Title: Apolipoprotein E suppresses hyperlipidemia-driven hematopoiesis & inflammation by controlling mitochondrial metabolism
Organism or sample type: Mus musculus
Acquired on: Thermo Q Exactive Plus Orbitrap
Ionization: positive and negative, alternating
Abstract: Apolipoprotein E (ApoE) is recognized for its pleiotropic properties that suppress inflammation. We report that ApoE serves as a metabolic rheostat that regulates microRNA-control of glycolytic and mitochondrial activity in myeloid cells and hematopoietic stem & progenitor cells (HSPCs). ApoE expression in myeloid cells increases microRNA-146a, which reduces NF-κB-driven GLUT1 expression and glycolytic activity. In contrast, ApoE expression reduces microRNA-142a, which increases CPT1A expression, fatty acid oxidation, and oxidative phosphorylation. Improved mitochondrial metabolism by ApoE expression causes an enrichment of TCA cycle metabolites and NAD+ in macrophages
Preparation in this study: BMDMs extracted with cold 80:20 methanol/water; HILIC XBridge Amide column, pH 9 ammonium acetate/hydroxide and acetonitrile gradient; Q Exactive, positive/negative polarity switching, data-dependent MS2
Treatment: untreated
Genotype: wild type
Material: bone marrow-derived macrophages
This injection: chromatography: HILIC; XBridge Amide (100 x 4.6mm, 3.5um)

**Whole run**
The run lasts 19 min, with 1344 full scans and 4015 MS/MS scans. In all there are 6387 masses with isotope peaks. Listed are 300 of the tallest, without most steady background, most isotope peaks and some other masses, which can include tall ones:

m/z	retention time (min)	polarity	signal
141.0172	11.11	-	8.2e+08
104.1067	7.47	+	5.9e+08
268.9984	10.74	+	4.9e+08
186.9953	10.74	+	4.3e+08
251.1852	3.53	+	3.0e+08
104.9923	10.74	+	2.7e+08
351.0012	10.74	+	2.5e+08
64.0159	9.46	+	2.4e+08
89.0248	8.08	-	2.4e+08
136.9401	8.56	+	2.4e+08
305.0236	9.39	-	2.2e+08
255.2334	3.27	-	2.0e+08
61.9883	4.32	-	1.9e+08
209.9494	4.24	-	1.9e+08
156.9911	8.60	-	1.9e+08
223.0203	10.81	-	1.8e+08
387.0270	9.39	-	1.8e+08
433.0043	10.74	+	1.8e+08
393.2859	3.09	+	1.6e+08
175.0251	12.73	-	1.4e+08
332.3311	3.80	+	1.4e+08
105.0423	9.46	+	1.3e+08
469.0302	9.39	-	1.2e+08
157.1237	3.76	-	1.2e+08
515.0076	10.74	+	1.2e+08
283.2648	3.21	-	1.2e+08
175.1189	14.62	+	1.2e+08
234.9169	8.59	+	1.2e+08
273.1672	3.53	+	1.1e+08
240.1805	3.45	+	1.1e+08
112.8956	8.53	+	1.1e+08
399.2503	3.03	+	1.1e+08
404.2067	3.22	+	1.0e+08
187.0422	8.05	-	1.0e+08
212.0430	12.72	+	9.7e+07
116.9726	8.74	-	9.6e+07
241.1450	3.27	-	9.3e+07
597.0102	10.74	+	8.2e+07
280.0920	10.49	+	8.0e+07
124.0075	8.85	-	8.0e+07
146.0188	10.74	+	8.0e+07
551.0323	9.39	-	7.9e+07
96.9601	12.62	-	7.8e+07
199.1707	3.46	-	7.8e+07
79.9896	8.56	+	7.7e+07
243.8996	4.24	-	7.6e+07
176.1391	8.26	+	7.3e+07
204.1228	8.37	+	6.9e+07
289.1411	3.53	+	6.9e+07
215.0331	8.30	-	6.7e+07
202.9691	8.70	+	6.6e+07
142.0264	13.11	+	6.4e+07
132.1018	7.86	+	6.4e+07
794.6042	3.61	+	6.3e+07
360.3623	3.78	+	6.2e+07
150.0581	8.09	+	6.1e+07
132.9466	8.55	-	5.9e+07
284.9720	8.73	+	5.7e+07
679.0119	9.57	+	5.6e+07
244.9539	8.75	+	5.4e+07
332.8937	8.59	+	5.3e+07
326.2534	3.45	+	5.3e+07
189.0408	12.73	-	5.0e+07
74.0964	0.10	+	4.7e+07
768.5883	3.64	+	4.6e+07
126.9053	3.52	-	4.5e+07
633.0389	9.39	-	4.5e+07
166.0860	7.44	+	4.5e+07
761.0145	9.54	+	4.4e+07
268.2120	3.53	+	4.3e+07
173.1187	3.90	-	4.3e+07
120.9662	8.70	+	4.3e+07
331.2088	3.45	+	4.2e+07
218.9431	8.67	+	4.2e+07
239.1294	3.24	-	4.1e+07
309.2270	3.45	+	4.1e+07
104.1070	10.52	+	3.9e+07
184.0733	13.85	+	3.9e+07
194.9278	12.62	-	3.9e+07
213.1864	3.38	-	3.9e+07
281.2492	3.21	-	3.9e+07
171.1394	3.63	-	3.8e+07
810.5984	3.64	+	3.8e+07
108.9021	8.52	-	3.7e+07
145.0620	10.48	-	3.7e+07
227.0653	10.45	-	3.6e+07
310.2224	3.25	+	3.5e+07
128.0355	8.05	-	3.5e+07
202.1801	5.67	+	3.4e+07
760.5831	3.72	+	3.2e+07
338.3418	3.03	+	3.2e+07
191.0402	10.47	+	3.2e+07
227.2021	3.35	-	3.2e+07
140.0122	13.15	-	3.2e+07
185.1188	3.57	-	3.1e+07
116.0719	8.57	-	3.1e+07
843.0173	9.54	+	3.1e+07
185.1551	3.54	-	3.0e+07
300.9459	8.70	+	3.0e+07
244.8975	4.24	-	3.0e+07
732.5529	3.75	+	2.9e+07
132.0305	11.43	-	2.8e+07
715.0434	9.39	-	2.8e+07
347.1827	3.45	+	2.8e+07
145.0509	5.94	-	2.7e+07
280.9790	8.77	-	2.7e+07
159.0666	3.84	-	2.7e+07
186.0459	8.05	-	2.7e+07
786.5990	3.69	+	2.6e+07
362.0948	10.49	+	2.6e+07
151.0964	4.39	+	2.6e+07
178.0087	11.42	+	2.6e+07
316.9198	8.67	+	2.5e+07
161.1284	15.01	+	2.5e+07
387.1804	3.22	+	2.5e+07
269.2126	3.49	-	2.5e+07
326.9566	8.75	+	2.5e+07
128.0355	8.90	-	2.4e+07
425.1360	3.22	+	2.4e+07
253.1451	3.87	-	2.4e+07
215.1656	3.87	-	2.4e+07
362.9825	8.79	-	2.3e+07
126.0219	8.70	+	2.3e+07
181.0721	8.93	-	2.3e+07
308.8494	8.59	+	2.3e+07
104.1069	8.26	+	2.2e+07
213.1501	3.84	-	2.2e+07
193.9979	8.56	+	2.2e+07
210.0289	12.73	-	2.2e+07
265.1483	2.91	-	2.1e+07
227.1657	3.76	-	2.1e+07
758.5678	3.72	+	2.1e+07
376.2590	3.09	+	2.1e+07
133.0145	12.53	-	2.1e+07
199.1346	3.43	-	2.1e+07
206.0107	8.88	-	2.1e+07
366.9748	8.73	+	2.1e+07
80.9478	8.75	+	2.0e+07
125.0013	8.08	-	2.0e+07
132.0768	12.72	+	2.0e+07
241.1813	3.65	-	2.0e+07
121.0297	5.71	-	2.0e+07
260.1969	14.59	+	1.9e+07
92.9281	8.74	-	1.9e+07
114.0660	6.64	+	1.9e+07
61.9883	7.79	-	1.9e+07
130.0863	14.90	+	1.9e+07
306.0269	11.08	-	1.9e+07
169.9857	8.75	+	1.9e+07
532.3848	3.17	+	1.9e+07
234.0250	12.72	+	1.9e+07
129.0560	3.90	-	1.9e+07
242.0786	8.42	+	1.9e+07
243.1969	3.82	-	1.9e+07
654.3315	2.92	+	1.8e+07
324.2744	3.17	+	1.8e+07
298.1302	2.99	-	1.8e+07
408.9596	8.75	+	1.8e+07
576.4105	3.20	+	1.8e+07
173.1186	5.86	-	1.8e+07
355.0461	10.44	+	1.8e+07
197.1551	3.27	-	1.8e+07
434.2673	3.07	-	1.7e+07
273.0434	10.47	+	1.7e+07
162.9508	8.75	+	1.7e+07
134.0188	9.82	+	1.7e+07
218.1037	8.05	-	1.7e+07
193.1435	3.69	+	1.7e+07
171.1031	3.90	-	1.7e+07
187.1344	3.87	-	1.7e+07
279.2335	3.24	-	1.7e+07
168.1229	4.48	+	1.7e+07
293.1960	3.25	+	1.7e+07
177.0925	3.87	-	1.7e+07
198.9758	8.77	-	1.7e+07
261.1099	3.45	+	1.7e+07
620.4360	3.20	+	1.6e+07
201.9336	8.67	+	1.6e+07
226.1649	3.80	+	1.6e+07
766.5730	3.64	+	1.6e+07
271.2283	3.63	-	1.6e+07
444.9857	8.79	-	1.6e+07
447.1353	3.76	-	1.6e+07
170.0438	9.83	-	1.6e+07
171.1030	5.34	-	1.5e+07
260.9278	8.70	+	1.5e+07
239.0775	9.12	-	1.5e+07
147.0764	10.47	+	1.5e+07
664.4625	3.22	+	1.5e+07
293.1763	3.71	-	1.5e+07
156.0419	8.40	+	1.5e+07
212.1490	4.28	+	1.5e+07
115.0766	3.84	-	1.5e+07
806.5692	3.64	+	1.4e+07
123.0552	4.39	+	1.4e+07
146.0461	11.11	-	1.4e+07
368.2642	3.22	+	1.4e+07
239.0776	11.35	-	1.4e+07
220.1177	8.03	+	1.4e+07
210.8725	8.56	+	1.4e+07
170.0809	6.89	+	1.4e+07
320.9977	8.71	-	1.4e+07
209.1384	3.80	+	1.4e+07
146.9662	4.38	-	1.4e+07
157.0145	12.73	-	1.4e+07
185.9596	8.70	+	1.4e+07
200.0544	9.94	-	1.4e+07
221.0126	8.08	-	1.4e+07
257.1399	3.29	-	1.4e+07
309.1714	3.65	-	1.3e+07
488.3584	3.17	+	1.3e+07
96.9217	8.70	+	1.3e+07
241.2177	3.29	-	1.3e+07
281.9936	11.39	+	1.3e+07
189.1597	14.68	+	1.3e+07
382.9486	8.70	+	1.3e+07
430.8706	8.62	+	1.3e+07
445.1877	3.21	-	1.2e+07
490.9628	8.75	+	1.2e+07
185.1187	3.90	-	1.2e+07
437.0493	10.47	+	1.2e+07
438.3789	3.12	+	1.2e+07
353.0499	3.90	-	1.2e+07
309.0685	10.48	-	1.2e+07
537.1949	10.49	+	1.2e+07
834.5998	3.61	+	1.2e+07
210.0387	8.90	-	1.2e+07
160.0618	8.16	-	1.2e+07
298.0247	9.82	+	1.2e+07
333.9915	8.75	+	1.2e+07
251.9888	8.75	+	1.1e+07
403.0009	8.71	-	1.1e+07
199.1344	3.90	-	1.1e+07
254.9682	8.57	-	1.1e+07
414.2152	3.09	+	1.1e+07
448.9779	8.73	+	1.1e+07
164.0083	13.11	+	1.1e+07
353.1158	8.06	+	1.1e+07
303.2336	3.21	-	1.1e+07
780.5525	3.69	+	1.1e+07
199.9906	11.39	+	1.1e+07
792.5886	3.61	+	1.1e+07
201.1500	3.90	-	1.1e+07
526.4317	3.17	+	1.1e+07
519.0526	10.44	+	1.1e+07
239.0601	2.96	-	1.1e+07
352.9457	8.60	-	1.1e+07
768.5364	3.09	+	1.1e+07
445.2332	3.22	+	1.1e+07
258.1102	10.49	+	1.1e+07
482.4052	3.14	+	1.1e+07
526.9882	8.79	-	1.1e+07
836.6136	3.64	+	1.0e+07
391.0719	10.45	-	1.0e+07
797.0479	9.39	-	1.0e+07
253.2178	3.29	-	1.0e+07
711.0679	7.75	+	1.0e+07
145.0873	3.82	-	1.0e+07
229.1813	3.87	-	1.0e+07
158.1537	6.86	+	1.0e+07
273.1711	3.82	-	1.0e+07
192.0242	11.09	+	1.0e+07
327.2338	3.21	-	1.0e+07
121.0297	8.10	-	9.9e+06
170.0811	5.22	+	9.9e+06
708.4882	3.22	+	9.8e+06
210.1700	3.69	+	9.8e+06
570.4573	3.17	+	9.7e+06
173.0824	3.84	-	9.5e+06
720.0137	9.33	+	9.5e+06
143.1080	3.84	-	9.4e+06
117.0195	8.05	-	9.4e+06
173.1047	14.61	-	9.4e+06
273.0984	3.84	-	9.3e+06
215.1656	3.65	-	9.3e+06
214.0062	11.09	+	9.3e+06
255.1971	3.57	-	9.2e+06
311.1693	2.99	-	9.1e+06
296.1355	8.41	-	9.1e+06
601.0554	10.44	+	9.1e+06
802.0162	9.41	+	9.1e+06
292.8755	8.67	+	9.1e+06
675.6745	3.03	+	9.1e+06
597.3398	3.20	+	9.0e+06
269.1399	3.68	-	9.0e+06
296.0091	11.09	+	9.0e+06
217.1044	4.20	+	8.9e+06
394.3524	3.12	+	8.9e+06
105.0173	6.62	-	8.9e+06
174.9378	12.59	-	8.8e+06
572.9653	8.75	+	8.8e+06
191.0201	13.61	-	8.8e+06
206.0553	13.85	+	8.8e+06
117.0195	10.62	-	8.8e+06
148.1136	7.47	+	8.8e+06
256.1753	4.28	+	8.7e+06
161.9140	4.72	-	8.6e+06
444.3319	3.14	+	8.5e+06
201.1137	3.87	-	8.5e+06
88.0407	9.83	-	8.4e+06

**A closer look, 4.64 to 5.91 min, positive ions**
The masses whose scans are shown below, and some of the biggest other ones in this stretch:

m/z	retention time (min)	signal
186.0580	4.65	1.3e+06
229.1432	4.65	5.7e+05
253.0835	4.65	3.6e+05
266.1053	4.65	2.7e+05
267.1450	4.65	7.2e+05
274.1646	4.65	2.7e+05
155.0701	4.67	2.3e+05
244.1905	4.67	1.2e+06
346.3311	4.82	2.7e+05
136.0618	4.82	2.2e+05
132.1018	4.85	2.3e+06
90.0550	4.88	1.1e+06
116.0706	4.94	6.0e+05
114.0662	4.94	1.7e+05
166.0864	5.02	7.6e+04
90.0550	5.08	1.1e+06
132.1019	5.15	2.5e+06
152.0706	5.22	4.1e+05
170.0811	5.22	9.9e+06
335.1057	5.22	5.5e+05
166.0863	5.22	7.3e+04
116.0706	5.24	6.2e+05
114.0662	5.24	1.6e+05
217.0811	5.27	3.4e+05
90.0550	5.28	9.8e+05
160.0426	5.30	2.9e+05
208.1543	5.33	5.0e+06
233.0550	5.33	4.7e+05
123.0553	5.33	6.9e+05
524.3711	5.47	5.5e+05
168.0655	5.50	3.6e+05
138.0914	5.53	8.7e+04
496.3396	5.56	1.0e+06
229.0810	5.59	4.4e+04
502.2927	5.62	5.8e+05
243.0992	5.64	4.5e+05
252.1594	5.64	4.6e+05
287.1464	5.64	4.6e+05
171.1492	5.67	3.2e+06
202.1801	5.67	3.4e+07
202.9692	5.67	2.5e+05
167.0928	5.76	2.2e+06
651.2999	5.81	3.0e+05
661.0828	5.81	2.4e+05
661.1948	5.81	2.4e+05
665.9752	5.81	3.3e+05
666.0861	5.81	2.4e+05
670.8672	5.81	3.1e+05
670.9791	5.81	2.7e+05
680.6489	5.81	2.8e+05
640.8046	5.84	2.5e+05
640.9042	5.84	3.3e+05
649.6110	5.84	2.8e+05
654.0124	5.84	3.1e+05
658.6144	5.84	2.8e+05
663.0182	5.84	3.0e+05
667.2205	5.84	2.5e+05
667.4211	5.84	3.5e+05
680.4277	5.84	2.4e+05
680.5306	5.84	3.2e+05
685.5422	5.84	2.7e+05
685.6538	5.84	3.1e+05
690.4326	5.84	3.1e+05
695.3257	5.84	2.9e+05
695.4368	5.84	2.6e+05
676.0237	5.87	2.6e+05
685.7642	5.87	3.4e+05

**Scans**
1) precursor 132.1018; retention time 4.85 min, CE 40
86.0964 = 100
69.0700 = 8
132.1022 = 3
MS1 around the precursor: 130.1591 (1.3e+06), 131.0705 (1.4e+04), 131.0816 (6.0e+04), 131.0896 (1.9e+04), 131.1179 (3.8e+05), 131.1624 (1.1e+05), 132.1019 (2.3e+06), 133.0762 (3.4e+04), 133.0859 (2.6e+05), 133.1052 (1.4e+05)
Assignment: Likely formula C6H13NO2 ([M+H]+, ion C6H14NO2+).
Assigned peaks:
69.0700 = C5H9+
86.0964 = C5H12N+
132.1022 = precursor
Ranked candidates for C6H13NO2 [M+H]+:
Leucine, CC(C)CC(N)C(=O)O 0.15
Isoleucine, CCC(C)C(N)C(=O)O 0.11
Norleucine, CCCCC(N)C(=O)O 0.04
other 0.70

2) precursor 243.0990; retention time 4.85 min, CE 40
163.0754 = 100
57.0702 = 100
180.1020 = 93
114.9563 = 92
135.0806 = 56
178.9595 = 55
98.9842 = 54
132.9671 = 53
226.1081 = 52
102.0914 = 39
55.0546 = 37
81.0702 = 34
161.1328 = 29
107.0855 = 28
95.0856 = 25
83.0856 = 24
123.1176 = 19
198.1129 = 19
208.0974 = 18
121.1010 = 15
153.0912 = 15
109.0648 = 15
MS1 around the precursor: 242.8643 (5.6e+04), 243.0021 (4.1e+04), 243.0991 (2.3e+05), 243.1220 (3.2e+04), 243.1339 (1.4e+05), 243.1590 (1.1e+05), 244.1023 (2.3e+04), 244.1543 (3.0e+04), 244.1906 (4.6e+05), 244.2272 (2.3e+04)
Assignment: Ion formula probably C8H20O6P+. This scan alone may not settle the call. Much of the strong signal is not assigned to this ion. The spectrum may be mixed.

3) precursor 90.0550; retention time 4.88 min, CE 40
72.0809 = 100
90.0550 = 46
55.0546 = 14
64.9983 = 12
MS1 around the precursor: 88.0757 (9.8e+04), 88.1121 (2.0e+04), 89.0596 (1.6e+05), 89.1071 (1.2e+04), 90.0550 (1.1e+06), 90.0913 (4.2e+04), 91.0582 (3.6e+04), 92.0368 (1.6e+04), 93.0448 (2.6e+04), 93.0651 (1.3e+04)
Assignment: Ion formula C3H8NO2+; adduct and structure open. Much of the strong signal is not assigned to this ion.

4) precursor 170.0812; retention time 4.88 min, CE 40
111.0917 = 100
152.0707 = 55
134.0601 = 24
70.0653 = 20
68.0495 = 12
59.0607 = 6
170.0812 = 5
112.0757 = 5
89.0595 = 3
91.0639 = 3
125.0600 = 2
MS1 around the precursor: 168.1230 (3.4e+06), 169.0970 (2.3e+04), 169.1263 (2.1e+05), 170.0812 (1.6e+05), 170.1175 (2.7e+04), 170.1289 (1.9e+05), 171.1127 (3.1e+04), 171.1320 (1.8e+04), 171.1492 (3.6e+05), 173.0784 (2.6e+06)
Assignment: Ion formula C8H12NO3+; adduct and structure open. Class: Pyridines and derivatives. The spectrum may be mixed.
Assigned peaks:
68.0495 = C4H6N+
70.0653 = C4H8N+
112.0757 = C6H10NO+
134.0601 = C8H8NO+
152.0707 = C8H10NO2+
170.0812 = precursor

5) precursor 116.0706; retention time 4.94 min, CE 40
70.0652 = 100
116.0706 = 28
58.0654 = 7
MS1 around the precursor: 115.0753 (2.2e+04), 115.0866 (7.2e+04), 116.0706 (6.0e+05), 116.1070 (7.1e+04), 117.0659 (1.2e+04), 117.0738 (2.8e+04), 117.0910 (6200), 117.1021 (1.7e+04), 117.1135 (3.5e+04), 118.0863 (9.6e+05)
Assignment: Likely Proline, O=C(O)C1CCCN1 or a close isomer (C5H9NO2, [M+H]+). Class: Carboxylic acids and derivatives.
Assigned peaks:
58.0654 = C3H8N+
70.0652 = C4H8N+
116.0706 = precursor
Ranked candidates for C5H9NO2 [M+H]+:
Proline, O=C(O)C1CCCN1 0.49
other 0.51

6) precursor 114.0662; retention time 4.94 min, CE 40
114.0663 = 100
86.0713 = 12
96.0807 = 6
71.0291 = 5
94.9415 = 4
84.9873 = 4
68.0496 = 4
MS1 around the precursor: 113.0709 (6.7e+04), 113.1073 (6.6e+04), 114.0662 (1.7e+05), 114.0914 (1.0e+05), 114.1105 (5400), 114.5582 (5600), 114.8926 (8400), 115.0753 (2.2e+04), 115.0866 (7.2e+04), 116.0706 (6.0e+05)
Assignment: Likely formula C4H7N3O ([M+H]+, ion C4H8N3O+).

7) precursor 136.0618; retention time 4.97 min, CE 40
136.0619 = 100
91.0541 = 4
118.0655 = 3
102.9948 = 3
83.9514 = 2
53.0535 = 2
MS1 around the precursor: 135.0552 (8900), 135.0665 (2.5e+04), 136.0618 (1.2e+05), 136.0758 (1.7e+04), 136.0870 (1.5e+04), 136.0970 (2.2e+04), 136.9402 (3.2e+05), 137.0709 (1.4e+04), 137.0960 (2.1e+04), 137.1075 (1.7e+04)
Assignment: Ion formula probably C5H6N5+. Possibly formed in the source.

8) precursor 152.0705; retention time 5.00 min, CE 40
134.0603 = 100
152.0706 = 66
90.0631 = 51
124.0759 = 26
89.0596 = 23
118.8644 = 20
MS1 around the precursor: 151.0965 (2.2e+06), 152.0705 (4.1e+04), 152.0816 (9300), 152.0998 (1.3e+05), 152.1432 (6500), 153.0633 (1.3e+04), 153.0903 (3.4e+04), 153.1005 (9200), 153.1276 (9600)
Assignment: Ion formula C8H10NO2+; adduct and structure open. The spectrum may be mixed.
Assigned peaks:
124.0759 = C7H10NO+
134.0603 = C8H8NO+
152.0706 = precursor

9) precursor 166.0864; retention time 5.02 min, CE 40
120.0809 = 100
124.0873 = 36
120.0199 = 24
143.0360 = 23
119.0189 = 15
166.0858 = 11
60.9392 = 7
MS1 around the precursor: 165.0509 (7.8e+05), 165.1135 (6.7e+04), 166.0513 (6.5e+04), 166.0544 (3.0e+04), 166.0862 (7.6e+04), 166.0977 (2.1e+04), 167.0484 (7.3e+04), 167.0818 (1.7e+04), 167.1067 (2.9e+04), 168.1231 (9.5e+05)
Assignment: Likely formula C9H11NO2 ([M+H]+, ion C9H12NO2+). This scan alone may not settle the call. The spectrum may be mixed.
Assigned peaks:
120.0199 = C7H4O2+•
120.0809 = C8H10N+
166.0858 = precursor
Ranked candidates for C9H11NO2 [M+H]+:
Phenylalanine, NC(Cc1ccccc1)C(=O)O 0.27
other 0.73

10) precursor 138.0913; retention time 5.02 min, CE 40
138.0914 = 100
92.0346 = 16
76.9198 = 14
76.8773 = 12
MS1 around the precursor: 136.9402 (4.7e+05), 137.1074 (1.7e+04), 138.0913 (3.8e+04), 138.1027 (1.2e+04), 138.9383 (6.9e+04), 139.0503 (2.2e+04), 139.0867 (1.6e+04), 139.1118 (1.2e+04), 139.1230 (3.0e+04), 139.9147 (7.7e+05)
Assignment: Ion formula probably C8H12NO+.

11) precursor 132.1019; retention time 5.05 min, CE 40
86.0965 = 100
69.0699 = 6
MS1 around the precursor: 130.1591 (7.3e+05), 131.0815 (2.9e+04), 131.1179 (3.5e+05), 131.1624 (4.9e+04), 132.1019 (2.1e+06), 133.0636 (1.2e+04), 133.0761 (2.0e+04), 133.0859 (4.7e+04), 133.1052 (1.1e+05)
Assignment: Tentatively Isoleucine, CCC(C)C(N)C(=O)O or a related isomer (C6H13NO2, [M+H]+). Class: Carboxylic acids and derivatives.
Assigned peaks:
69.0699 = C5H9+
86.0965 = C5H12N+
Ranked candidates for C6H13NO2 [M+H]+:
Isoleucine, CCC(C)C(N)C(=O)O 0.32
Leucine, CC(C)CC(N)C(=O)O 0.09
Norleucine, CCCCC(N)C(=O)O 0.03
other 0.56

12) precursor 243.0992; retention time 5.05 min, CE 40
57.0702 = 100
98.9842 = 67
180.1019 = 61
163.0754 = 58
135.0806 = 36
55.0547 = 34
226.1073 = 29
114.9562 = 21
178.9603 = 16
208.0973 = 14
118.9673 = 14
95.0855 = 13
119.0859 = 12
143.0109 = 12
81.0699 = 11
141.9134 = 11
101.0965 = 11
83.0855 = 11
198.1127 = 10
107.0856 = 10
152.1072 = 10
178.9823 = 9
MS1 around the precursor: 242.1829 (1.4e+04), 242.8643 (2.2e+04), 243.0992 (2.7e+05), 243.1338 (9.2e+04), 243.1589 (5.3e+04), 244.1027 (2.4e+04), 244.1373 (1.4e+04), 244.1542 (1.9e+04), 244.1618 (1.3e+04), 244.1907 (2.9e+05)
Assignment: Likely formula C8H19O6P ([M+H]+, ion C8H20O6P+).

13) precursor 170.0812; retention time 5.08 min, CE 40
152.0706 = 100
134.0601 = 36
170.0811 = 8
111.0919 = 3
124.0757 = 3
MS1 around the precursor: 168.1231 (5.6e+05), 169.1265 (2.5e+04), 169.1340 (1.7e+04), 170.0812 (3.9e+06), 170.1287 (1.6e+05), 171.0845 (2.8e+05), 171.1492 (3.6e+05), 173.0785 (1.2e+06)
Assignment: Likely pyridoxine, Cc1ncc(CO)c(CO)c1O or a close isomer (C8H11NO3, [M+H]+). Class: Pyridines and derivatives.
Assigned peaks:
134.0601 = C8H8NO+
152.0706 = C8H10NO2+
170.0811 = precursor
Ranked candidates for C8H11NO3 [M+H]+:
pyridoxine, Cc1ncc(CO)c(CO)c1O 0.46
other 0.54

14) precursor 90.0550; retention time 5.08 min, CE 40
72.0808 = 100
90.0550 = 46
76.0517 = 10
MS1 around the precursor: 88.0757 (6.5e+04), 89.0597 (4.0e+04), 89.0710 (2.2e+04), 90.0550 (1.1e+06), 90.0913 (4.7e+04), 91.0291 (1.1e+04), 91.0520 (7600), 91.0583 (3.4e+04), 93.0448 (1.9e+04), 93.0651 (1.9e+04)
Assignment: Ion formula C3H8NO2+; adduct and structure open. This scan alone may not settle the call. Much of the strong signal is not assigned to this ion.

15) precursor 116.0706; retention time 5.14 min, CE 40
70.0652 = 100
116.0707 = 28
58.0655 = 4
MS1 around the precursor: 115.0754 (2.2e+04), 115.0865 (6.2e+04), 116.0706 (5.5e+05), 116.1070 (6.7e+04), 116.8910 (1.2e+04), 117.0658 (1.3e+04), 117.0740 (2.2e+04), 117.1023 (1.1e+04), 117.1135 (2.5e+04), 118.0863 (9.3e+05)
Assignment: Likely Proline, O=C(O)C1CCCN1 or a close isomer (C5H9NO2, [M+H]+). Class: Carboxylic acids and derivatives.
Assigned peaks:
58.0655 = C3H8N+
70.0652 = C4H8N+
116.0707 = precursor
Ranked candidates for C5H9NO2 [M+H]+:
Proline, O=C(O)C1CCCN1 0.49
other 0.51

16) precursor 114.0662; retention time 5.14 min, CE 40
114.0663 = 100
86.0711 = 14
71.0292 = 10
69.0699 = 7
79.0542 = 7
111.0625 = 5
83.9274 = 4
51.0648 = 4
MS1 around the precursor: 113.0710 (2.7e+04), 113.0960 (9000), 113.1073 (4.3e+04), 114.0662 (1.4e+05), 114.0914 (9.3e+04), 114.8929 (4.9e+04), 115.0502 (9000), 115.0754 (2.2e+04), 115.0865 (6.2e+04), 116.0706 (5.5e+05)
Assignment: Likely formula C4H7N3O ([M+H]+, ion C4H8N3O+).

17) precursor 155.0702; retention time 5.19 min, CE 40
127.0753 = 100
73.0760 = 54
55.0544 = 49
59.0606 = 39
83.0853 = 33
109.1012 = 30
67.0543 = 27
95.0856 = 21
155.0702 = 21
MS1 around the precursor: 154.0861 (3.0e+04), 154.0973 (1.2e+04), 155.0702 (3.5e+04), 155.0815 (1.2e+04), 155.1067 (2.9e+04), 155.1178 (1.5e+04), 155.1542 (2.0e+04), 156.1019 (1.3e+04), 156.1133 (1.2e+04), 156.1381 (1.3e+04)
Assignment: Ion formula probably C8H11O3+. The spectrum may be mixed.
Assigned peaks:
55.0544 = C4H7+
67.0543 = C5H7+
83.0853 = C6H11+
127.0753 = C7H11O2+
155.0702 = precursor

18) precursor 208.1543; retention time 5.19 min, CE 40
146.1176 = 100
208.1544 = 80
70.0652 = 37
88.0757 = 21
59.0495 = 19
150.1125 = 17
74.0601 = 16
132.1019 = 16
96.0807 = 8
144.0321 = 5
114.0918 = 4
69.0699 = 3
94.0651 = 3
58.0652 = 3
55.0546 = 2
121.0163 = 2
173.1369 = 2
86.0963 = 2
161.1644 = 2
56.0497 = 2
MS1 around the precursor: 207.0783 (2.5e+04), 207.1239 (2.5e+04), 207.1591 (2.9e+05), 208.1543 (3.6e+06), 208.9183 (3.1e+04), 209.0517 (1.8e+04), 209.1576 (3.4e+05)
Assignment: Ion formula C9H22NO4+; adduct and structure open.
Assigned peaks:
59.0495 = C3H7O+
70.0652 = C4H8N+
74.0601 = C3H8NO+
88.0757 = C4H10NO+
96.0807 = C6H10N+
114.0918 = C6H12NO+
132.1019 = C6H14NO2+
146.1176 = C7H16NO2+
150.1125 = C6H16NO3+
208.1544 = precursor
Ranked candidates for C9H22NO4 [M]+:
tris(2-hydroxyethyl)-(2-hydroxypropyl)azanium, CC(O)C[N+](CCO)(CCO)CCO 0.19
other 0.81

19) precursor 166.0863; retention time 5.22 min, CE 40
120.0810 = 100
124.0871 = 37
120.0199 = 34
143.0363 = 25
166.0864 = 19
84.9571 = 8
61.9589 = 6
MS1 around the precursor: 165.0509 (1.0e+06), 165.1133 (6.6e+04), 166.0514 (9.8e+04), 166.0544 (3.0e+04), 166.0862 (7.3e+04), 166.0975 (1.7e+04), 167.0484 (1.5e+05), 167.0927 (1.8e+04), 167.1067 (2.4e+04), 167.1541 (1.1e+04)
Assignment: Likely formula C9H11NO2 ([M+H]+, ion C9H12NO2+). This scan alone may not settle the call. The spectrum may be mixed.
Assigned peaks:
120.0199 = C7H4O2+•
120.0810 = C8H10N+
166.0864 = precursor
Ranked candidates for C9H11NO2 [M+H]+:
Phenylalanine, NC(Cc1ccccc1)C(=O)O 0.31
other 0.69

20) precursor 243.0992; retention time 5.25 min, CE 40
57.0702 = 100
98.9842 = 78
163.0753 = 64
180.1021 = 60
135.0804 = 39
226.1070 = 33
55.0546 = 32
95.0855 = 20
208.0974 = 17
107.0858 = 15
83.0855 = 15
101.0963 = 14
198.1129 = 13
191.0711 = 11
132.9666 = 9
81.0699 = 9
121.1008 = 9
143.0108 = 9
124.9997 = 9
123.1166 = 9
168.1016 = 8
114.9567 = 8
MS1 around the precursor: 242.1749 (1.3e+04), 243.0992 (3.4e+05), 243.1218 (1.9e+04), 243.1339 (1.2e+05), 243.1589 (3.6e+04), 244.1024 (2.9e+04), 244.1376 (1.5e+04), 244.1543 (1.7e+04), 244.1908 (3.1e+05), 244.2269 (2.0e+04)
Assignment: Likely formula C8H19O6P ([M+H]+, ion C8H20O6P+). Class: Organic phosphoric acids and derivatives.
Assigned peaks:
55.0546 = C4H7+
57.0702 = C4H9+
81.0699 = C6H9+
83.0855 = C6H11+
95.0855 = C7H11+
98.9842 = H4O4P+
101.0963 = C6H13O+
107.0858 = C8H11+
124.9997 = C2H6O4P+
143.0108 = C2H8O5P+
Ranked candidates for C8H19O6P [M+H]+:
2-butoxyethyl 2-hydroxyethyl hydrogen phosphate, CCCCOCCOP(=O)(O)OCCO 0.28
2-(2-butoxyethoxy)ethyl dihydrogen phosphate, CCCCOCCOCCOP(=O)(O)O 0.27
other 0.45

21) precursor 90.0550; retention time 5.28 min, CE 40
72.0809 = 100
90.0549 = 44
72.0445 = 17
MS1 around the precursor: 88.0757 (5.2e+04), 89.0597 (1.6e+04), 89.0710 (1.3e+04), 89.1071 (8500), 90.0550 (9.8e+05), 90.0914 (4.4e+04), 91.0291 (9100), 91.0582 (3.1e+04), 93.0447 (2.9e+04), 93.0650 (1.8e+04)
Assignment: Ion formula C3H8NO2+; adduct and structure open.

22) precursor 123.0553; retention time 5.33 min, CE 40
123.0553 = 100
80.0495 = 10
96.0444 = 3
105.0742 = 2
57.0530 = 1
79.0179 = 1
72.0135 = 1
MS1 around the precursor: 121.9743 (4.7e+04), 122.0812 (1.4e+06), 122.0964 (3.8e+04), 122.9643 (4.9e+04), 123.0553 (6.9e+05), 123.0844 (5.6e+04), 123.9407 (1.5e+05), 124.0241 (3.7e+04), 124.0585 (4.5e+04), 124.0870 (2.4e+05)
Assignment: Tentatively Nicotinamide, NC(=O)c1cccnc1 or a related isomer (C6H6N2O, [M+H]+). Class: Pyridines and derivatives.
Assigned peaks:
79.0179 = C5H3O+
80.0495 = C5H6N+
96.0444 = C5H6NO+
123.0553 = precursor
Ranked candidates for C6H6N2O [M+H]+:
Nicotinamide, NC(=O)c1cccnc1 0.45
Isonicotinamide, NC(=O)c1ccncc1 0.03
other 0.52

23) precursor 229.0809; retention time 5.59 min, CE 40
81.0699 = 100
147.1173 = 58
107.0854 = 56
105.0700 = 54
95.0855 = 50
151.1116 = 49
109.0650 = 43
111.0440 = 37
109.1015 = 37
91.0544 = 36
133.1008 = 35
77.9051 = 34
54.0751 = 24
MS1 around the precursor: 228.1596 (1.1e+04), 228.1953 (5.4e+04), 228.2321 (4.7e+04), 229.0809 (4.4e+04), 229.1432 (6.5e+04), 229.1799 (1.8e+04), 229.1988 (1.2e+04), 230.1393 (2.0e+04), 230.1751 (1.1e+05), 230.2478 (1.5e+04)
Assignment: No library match. No confident formula. Small ions: 91.0544 C7H7+. Commonly read as 91.0544 (benzyl or tropylium), though other structures fit. The spectrum may be mixed.

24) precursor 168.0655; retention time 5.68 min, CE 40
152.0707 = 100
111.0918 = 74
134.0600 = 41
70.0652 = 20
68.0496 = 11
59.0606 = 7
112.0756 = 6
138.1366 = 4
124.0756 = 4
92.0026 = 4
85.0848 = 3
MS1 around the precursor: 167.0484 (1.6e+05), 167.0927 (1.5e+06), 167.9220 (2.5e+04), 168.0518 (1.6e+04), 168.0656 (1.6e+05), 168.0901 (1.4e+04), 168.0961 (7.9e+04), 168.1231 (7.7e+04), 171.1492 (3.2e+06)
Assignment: Ion formula probably C8H10NO3+. The spectrum may be mixed.

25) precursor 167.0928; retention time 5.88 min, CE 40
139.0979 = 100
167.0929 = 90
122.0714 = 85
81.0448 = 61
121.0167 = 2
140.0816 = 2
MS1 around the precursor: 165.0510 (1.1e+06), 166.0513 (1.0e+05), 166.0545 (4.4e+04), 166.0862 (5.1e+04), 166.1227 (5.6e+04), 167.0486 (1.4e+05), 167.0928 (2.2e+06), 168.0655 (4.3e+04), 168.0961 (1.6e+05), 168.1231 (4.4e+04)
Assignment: Ion formula C7H11N4O+; adduct and structure open.
Assigned peaks:
81.0448 = C4H5N2+
122.0714 = C6H8N3+
139.0979 = C6H11N4+
167.0929 = precursor

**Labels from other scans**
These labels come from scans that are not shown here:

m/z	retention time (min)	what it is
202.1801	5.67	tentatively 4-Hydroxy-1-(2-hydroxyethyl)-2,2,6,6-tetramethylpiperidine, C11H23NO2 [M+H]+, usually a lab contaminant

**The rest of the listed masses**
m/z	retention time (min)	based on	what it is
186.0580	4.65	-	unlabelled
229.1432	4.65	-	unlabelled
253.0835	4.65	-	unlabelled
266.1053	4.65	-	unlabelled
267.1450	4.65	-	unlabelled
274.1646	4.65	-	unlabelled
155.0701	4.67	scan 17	tentatively C8H11O3+ (the spectrum may be mixed)
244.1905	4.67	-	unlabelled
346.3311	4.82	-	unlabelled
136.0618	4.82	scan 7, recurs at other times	tentatively C5H6N5+ (perhaps background, or a peak's tail)
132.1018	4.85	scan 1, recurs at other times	probably C6H13NO2 [M+H]+ (perhaps background, or a peak's tail)
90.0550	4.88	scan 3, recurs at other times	probably C3H8NO2+ (the spectrum may be mixed) (perhaps background, or a peak's tail)
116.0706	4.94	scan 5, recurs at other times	likely Proline or an isomer, C5H9NO2 [M+H]+ (perhaps background, or a peak's tail)
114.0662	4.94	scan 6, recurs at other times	probably C4H7N3O [M+H]+ (perhaps background, or a peak's tail)
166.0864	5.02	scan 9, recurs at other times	probably C9H11NO2 [M+H]+ (the spectrum may be mixed) (perhaps background, or a peak's tail)
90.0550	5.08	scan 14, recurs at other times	probably C3H8NO2+ (the spectrum may be mixed) (perhaps background, or a peak's tail)
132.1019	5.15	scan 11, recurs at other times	tentatively Isoleucine or an isomer, C6H13NO2 [M+H]+ (perhaps background, or a peak's tail)
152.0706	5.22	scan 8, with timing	probably [M+H-H2O]+ of the molecule that gives 170.0811 (likely pyridoxine or an isomer)
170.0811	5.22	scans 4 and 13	likely pyridoxine or an isomer, C8H11NO3 [M+H]+
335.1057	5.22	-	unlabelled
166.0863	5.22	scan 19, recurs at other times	probably C9H11NO2 [M+H]+ (the spectrum may be mixed) (perhaps background, or a peak's tail)
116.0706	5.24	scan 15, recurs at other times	likely Proline or an isomer, C5H9NO2 [M+H]+ (perhaps background, or a peak's tail)
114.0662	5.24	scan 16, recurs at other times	probably C4H7N3O [M+H]+ (perhaps background, or a peak's tail)
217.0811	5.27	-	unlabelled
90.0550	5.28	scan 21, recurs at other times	probably C3H8NO2+ (perhaps background, or a peak's tail)
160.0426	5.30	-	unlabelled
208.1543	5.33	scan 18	C9H22NO4+
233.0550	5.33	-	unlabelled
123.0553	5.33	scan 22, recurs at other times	tentatively Nicotinamide or an isomer, C6H6N2O [M+H]+ (perhaps background, or a peak's tail)
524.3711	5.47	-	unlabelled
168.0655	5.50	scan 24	tentatively C8H10NO3+ (the spectrum may be mixed)
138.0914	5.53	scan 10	tentatively C8H12NO+
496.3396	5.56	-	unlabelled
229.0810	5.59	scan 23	unlabelled
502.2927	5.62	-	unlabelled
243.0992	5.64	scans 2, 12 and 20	probably C8H19O6P [M+H]+
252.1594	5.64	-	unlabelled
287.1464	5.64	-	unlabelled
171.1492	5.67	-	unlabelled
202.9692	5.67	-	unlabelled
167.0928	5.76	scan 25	C7H11N4O+
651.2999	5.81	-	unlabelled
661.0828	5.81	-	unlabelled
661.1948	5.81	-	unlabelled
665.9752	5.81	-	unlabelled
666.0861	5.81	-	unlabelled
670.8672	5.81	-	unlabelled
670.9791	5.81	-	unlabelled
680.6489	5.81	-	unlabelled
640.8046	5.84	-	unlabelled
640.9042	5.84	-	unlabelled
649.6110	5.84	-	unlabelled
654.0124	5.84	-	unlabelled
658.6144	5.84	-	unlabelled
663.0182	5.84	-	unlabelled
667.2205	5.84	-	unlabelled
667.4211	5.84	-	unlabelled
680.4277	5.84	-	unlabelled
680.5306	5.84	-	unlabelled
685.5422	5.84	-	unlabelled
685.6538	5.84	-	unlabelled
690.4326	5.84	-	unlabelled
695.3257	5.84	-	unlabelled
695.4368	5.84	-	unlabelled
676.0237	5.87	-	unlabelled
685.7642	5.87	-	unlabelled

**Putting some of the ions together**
- At 5.22 min, 2 masses probably come from one molecule, likely pyridoxine or an isomer (C8H11NO3): 170.0811 [M+H]+ and 152.0706 [M+H-H2O]+.